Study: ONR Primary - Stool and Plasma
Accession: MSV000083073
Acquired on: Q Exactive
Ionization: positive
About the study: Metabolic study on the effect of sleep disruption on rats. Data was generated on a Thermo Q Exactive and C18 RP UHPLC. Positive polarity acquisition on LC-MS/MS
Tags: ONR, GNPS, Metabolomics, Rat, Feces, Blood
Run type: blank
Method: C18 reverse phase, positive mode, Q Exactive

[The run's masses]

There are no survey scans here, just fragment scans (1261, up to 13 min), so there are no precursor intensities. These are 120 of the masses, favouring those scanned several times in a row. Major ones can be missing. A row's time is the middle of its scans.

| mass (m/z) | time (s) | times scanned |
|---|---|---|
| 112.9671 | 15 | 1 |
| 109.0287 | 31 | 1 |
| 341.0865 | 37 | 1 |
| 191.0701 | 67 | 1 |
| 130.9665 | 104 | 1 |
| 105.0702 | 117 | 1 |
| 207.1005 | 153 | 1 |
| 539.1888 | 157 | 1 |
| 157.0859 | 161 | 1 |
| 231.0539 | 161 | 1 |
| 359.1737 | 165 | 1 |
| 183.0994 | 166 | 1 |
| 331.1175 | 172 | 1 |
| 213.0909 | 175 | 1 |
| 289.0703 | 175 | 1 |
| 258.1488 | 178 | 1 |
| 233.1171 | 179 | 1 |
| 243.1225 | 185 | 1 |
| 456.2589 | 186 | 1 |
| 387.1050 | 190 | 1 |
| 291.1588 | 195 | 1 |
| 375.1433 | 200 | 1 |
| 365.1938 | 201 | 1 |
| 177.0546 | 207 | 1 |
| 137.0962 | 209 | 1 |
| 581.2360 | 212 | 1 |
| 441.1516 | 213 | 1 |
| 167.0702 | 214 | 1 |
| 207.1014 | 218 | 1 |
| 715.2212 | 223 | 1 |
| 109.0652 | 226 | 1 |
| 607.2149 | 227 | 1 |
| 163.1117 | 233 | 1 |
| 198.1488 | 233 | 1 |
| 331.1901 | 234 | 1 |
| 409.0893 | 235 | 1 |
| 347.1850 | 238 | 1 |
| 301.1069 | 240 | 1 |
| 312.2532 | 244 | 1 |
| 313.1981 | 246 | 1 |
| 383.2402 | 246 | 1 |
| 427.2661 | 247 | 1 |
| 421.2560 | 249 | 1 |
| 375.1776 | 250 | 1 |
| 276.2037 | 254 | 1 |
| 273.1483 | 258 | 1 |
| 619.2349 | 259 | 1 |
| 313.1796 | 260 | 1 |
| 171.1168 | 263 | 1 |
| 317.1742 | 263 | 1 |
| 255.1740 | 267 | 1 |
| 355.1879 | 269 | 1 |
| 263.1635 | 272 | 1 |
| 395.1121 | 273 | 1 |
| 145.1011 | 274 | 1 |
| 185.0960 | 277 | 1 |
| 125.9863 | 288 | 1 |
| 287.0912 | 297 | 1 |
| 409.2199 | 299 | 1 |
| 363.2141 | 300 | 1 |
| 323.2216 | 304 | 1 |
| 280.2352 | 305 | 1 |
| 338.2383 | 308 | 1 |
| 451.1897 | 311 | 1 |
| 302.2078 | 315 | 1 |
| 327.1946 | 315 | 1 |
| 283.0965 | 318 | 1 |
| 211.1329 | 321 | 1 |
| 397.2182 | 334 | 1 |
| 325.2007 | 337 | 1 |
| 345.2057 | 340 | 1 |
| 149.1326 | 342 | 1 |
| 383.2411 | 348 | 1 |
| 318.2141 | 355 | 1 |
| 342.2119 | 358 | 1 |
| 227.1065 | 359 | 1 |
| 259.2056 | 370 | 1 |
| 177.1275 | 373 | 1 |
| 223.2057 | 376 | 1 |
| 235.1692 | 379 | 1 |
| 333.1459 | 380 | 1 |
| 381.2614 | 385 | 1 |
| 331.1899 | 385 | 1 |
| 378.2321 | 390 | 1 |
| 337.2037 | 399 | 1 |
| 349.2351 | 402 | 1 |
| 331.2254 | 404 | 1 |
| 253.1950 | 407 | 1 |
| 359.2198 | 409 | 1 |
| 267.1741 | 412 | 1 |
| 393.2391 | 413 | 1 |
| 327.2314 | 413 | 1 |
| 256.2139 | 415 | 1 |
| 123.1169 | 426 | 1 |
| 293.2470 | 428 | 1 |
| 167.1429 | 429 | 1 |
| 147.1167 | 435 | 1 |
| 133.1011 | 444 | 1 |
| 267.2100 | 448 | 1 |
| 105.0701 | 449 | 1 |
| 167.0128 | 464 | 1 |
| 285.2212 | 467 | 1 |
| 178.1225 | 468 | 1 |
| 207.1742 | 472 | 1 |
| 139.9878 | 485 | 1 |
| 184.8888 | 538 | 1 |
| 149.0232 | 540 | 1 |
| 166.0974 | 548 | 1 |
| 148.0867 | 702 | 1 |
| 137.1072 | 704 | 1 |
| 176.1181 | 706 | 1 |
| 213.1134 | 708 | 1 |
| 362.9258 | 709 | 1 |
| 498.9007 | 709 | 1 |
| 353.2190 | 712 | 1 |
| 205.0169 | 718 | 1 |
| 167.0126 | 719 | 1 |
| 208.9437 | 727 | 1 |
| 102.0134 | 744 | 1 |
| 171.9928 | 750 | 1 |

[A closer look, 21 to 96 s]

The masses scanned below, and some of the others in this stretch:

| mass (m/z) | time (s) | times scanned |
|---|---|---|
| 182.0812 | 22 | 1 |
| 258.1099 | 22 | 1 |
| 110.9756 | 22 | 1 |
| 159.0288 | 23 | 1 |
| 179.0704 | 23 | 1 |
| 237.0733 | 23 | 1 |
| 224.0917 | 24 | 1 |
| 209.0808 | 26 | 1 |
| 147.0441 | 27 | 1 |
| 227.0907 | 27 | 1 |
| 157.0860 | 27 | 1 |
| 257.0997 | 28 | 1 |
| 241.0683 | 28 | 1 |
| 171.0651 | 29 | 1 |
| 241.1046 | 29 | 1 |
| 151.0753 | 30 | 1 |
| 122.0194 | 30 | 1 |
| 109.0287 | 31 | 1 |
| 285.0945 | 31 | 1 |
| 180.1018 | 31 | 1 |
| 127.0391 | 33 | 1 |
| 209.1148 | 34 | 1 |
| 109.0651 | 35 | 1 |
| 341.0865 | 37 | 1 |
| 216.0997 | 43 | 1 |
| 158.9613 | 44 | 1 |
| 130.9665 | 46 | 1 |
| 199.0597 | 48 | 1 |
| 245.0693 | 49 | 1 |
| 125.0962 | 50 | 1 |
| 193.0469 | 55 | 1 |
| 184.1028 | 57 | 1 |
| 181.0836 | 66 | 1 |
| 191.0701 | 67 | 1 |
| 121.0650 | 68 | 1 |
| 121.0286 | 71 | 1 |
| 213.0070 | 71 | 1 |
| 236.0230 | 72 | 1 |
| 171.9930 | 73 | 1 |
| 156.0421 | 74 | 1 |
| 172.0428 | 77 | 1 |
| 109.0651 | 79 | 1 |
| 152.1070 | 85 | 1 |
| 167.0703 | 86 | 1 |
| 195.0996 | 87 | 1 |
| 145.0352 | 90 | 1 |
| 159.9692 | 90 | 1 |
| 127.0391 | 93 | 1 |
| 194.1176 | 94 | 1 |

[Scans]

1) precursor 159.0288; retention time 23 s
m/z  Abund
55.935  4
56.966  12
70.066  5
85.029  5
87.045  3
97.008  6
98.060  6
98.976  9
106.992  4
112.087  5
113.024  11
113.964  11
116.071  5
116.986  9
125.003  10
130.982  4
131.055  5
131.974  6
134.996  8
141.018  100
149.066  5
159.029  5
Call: Likely formula C6H6O5 ([M+H]+, ion C6H7O5+). Estimated probability 0.95.
Peak assignments:
  85.029 = C4H5O2+ (C2H2O3 lost)
  113.024 = C5H5O3+ (CH2O2 lost)
  141.018 = C6H5O4+ (H2O lost)
  159.029 = C6H7O5+ (precursor)
Possible structures for C6H6O5 [M+H]+ (probability):
  O=c1cc(CO)oc(O)c1O (in silico), p=0.12
  none of these, p=0.88

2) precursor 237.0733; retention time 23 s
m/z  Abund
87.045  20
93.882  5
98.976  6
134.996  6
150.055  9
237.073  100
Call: The ion is C10H14NaO5+. Another ion of the same compound would help confirm this.

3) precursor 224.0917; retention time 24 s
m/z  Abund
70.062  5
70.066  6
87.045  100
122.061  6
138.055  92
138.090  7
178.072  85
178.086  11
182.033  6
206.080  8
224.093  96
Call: Likely formula C11H13NO4 ([M+H]+, ion C11H14NO4+). Estimated probability 0.82.
Peak assignments:
  70.066 = C4H8N+
  87.045 = C4H7O2+
  122.061 = C7H8NO+
  138.055 = C7H8NO2+ (C4H6O2 lost)
  178.086 = C10H12NO2+ (CH2O2 lost)
  224.093 = C11H14NO4+ (precursor)

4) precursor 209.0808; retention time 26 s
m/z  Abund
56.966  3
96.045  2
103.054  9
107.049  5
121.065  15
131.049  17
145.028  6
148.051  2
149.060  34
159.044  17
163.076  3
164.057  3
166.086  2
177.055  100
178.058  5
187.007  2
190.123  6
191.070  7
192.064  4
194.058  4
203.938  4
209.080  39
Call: The ion is C11H13O4+. Estimated probability 1.00.
Peak assignments:
  103.054 = C8H7+
  107.049 = C7H7O+
  121.065 = C8H9O+ (C3H4O3 lost)
  131.049 = C9H7O+ (C2H6O3 lost)
  145.028 = C9H5O2+
  149.060 = C9H9O2+ (C2H4O2 lost)
  159.044 = C10H7O2+
  177.055 = C10H9O3+ (CH4O lost)
  209.080 = C11H13O4+ (precursor)

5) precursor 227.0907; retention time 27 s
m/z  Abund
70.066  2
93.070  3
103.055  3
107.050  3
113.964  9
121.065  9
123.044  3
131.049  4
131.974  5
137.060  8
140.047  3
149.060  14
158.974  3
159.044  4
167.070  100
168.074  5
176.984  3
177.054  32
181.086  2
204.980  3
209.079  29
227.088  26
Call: Likely formula C11H14O5 ([M+H]+, ion C11H15O5+). Estimated probability 0.97.
Peak assignments:
  121.065 = C8H9O+
  137.060 = C8H9O2+ (C3H6O3 lost)
  149.060 = C9H9O2+ (C2H6O3 lost)
  159.044 = C10H7O2+
  167.070 = C9H11O3+ (C2H4O2 lost)
  177.054 = C10H9O3+

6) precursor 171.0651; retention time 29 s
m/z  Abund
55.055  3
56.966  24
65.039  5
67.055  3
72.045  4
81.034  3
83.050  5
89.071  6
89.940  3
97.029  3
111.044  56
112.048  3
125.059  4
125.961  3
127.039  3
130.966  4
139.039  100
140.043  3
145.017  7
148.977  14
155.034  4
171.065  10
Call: Likely formula C8H10O4 ([M+H]+, ion C8H11O4+). Estimated probability 0.96.
Peak assignments:
  65.039 = C5H5+
  83.050 = C5H7O+ (C3H4O3 lost)
  111.044 = C6H7O2+ (C2H4O2 lost)
  125.059 = C7H9O2+ (CH2O2 lost)
  139.039 = C7H7O3+ (CH4O lost)
  171.065 = C8H11O4+ (precursor)

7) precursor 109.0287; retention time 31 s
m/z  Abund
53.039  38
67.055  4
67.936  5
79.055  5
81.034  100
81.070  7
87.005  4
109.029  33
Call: The ion is C6H5O2+. Estimated probability 1.00.
Peak assignments:
  53.039 = C4H5+ (C2O2 lost)
  81.034 = C5H5O+ (CO lost)
  109.029 = C6H5O2+ (precursor)
Possible structures (probability):
  1,4-benzoquinone, O=C1C=CC(=O)C=C1 as [M+H]+, p=0.27
  5-Hydroxymethyl-2-furancarboxaldehyde, O=Cc1ccc(CO)o1 as [M+H-H2O]+, p=0.10
  1,2-Benzoquinone, O=C1C=CC=CC1=O as [M+H]+, p=0.06
  none of these, p=0.57

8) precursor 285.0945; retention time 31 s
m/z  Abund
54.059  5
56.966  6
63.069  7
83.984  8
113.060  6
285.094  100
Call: Tentative composition C11H18NaO7+. Another ion of the same compound would help confirm this.

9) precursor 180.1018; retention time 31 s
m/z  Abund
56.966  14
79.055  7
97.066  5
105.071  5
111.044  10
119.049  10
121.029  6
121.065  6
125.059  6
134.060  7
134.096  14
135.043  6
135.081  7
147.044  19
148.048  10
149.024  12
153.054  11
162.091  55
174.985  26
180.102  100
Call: The ion is C10H14NO2+. Estimated probability 0.96.
Peak assignments:
  79.055 = C6H7+
  97.066 = C6H9O+ (C4H5NO lost)
  105.071 = C8H9+ (C2H5NO2 lost)
  111.044 = C6H7O2+ (C4H7N lost)
  119.049 = C8H7O+ (C2H7NO lost)
  121.029 = C7H5O2+ (C3H9N lost)
  121.065 = C8H9O+ (C2H5NO lost)
  125.059 = C7H9O2+ (C3H5N lost)
  134.060 = C8H8NO+ (C2H6O lost)
  134.096 = C9H12N+ (CH2O2 lost)
  135.043 = C8H7O2+ (C2H7N lost)
  135.081 = C9H11O+ (CH3NO lost)
  162.091 = C10H12NO+ (H2O lost)
  180.102 = C10H14NO2+ (precursor)

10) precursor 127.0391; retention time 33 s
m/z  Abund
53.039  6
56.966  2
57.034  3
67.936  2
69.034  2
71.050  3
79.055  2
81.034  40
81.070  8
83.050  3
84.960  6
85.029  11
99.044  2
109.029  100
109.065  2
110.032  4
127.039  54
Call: The ion is C6H7O3+. Estimated probability 1.00.
Peak assignments:
  53.039 = C4H5+ (C2H2O3 lost)
  81.034 = C5H5O+ (CH2O2 lost)
  85.029 = C4H5O2+ (C2H2O lost)
  109.029 = C6H5O2+ (H2O lost)
  127.039 = C6H7O3+ (precursor)

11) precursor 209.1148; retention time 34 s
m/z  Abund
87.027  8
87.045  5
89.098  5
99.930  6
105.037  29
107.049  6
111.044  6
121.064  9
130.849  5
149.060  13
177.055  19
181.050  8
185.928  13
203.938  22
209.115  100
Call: Tentative composition C10H18NaO3+. This spectrum alone may not be enough to confirm it.

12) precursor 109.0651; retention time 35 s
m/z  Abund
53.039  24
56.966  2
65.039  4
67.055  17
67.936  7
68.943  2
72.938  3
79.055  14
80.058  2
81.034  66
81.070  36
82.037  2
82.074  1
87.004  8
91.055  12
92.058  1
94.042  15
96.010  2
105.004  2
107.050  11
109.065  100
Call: Likely formula C7H8O ([M+H]+, ion C7H9O+). Estimated probability 0.94.
Peak assignments:
  53.039 = C4H5+ (C3H4O lost)
  65.039 = C5H5+ (C2H4O lost)
  67.055 = C5H7+ (C2H2O lost)
  79.055 = C6H7+ (CH2O lost)
  81.034 = C5H5O+ (C2H4 lost)
  81.070 = C6H9+ (CO lost)
  91.055 = C7H7+ (H2O lost)
  94.042 = C6H6O+•
  109.065 = C7H9O+ (precursor)
Possible structures for C7H8O [M+H]+ (probability):
  2-Allylfuran, C=CCc1ccco1, p=0.06
  3-prop-2-enylfuran, C=CCc1ccoc1, p=0.04
  none of these, p=0.90

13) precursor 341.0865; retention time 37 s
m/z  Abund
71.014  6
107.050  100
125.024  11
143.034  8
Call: The ion is C15H17O9+. Estimated probability 0.93.
Peak assignments:
  71.014 = C3H3O2+
  107.050 = C7H7O+
  125.024 = C6H5O3+
  143.034 = C6H7O4+

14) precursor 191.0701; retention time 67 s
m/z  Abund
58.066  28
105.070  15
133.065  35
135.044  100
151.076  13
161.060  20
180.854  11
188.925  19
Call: The ion is C11H11O3+. Estimated probability 0.93.
Peak assignments:
  105.070 = C8H9+ (C3H2O3 lost)
  133.065 = C9H9O+ (C2H2O2 lost)
  135.044 = C8H7O2+ (C3H4O lost)
  161.060 = C10H9O2+ (CH2O lost)

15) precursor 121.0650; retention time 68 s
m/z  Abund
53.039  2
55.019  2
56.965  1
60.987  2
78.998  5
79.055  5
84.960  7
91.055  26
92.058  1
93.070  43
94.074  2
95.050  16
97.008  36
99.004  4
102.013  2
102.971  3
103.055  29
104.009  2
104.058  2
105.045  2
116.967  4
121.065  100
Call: The ion is C8H9O+. Estimated probability 1.00.
Peak assignments:
  53.039 = C4H5+ (C4H4O lost)
  55.019 = C3H3O+ (C5H6 lost)
  79.055 = C6H7+ (C2H2O lost)
  91.055 = C7H7+ (CH2O lost)
  93.070 = C7H9+ (CO lost)
  95.050 = C6H7O+ (C2H2 lost)
  103.055 = C8H7+ (H2O lost)
  121.065 = C8H9O+ (precursor)

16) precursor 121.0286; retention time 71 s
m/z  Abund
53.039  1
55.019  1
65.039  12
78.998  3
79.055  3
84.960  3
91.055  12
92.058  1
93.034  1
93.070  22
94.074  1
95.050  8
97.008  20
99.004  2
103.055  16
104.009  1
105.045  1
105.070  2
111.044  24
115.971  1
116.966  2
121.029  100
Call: The ion is C7H5O2+.

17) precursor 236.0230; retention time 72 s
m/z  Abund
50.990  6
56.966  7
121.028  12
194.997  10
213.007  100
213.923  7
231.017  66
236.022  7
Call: Reads as metal adduct ion. Estimated probability 0.71.

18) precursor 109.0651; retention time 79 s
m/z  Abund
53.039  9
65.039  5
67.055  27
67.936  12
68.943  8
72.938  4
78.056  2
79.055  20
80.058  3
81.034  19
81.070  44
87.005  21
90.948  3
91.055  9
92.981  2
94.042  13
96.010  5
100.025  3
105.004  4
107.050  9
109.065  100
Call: The ion is C7H9O+. Estimated probability 1.00.
Peak assignments:
  53.039 = C4H5+ (C3H4O lost)
  65.039 = C5H5+ (C2H4O lost)
  67.055 = C5H7+ (C2H2O lost)
  79.055 = C6H7+ (CH2O lost)
  81.034 = C5H5O+ (C2H4 lost)
  81.070 = C6H9+ (CO lost)
  91.055 = C7H7+ (H2O lost)
  94.042 = C6H6O+•
  109.065 = C7H9O+ (precursor)
Possible structures for C7H8O [M+H]+ (probability):
  Benzyl alcohol, OCc1ccccc1, p=0.07
  2-propenylfuran, CC=Cc1ccco1, p=0.04
  none of these, p=0.89

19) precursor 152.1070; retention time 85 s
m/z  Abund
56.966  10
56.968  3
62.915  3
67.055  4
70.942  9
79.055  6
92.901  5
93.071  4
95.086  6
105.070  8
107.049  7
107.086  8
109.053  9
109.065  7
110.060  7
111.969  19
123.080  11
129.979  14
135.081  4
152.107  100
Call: Likely formula C9H13NO ([M+H]+, ion C9H14NO+). Estimated probability 0.70.
Peak assignments:
  67.055 = C5H7+ (C4H7NO lost)
  79.055 = C6H7+ (C3H7NO lost)
  93.071 = C7H9+ (C2H5NO lost)
  95.086 = C7H11+ (C2H3NO lost)
  105.070 = C8H9+ (CH5NO lost)
  107.049 = C7H7O+ (C2H7N lost)
  107.086 = C8H11+ (CH3NO lost)
  109.053 = C6H7NO+•
  109.065 = C7H9O+ (C2H5N lost)
  110.060 = C6H8NO+ (C3H6 lost)
  123.080 = C8H11O+ (CH3N lost)
  135.081 = C9H11O+ (NH3 lost)
  152.107 = C9H14NO+ (precursor)

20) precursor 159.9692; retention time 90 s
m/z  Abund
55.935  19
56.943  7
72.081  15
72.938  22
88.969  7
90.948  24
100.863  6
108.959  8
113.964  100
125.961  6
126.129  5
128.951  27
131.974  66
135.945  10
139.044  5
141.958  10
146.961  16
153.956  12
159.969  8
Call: Reads as inorganic or metal-containing ion. Estimated probability 0.80.

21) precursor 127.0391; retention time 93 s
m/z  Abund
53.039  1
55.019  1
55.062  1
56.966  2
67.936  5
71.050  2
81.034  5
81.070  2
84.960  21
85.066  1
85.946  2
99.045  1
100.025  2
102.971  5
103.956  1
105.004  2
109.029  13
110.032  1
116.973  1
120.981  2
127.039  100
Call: The ion is C6H7O3+.

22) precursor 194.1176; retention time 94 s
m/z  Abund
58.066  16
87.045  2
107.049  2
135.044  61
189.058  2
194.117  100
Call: Tentatively (4-carboxyphenyl)methyl-trimethylazanium, C[N+](C)(C)Cc1ccc(C(=O)O)cc1 (C11H16NO2, [M]+). Estimated probability 0.58.
Peak assignments:
  58.066 = C3H8N+
  135.044 = C8H7O2+ (C3H9N lost)
  194.117 = C11H16NO2+ (precursor)
Possible structures for C11H16NO2 [M]+ (probability):
  (4-carboxyphenyl)methyl-trimethylazanium, C[N+](C)(C)Cc1ccc(C(=O)O)cc1, p=0.58
  (3-carboxyphenyl)methyl-trimethylazanium, C[N+](C)(C)Cc1cccc(C(=O)O)c1, p=0.06
  none of these, p=0.36

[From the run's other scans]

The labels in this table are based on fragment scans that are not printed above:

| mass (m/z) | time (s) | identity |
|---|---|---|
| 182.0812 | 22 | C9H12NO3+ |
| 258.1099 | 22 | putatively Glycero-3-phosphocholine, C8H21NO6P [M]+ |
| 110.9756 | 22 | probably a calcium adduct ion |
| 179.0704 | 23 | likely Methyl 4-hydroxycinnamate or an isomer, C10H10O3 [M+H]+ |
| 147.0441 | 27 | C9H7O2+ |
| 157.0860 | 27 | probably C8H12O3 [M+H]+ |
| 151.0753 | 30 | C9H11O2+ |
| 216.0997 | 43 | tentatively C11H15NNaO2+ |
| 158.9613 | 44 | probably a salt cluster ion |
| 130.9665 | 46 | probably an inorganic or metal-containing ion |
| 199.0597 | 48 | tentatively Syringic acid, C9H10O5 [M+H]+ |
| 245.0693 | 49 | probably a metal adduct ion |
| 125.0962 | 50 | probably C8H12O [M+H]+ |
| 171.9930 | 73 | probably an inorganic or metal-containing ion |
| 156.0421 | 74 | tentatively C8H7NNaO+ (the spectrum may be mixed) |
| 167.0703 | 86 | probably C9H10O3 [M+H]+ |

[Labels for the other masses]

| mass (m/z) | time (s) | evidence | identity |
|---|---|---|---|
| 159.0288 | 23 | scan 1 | probably C6H6O5 [M+H]+ |
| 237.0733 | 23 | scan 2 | probably C10H14NaO5+ |
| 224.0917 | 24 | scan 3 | probably C11H13NO4 [M+H]+ |
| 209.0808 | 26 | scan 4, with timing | probably [M+H-H2O]+ of the molecule that gives 227.0907 (C11H14O5) |
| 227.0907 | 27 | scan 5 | probably C11H14O5 [M+H]+ |
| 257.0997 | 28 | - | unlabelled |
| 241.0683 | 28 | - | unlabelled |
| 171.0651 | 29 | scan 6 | probably C8H10O4 [M+H]+ |
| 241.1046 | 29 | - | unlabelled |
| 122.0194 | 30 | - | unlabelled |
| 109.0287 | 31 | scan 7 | C6H5O2+ |
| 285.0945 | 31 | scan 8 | tentatively C11H18NaO7+ |
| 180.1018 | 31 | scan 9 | C10H14NO2+ |
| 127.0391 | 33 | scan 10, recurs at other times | C6H7O3+ (perhaps background, or a peak's tail) |
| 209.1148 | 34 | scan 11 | tentatively C10H18NaO3+ |
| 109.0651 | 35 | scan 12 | probably C7H8O [M+H]+ |
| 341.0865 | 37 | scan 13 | C15H17O9+ |
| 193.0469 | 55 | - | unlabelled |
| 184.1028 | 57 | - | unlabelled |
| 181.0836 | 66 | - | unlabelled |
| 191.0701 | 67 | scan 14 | C11H11O3+ |
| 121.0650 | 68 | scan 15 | C8H9O+ |
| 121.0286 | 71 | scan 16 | probably C7H5O2+ |
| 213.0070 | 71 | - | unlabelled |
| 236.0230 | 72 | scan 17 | probably a metal adduct ion |
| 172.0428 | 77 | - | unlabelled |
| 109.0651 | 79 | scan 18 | C7H9O+ |
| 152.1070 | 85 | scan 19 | probably C9H13NO [M+H]+ |
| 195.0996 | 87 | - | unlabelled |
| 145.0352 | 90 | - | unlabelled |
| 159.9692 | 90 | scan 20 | probably an inorganic or metal-containing ion |
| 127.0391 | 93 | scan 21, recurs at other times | probably C6H7O3+ (perhaps background, or a peak's tail) |
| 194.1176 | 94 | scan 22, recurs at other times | tentatively (4-carboxyphenyl)methyl-trimethylazanium, C11H16NO2 [M]+, usually a lab contaminant (perhaps background, or a peak's tail) |

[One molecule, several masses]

- At 27 s, 2 masses probably come from one molecule, C11H14O5: 227.0907 [M+H]+ and 209.0808 [M+H-H2O]+.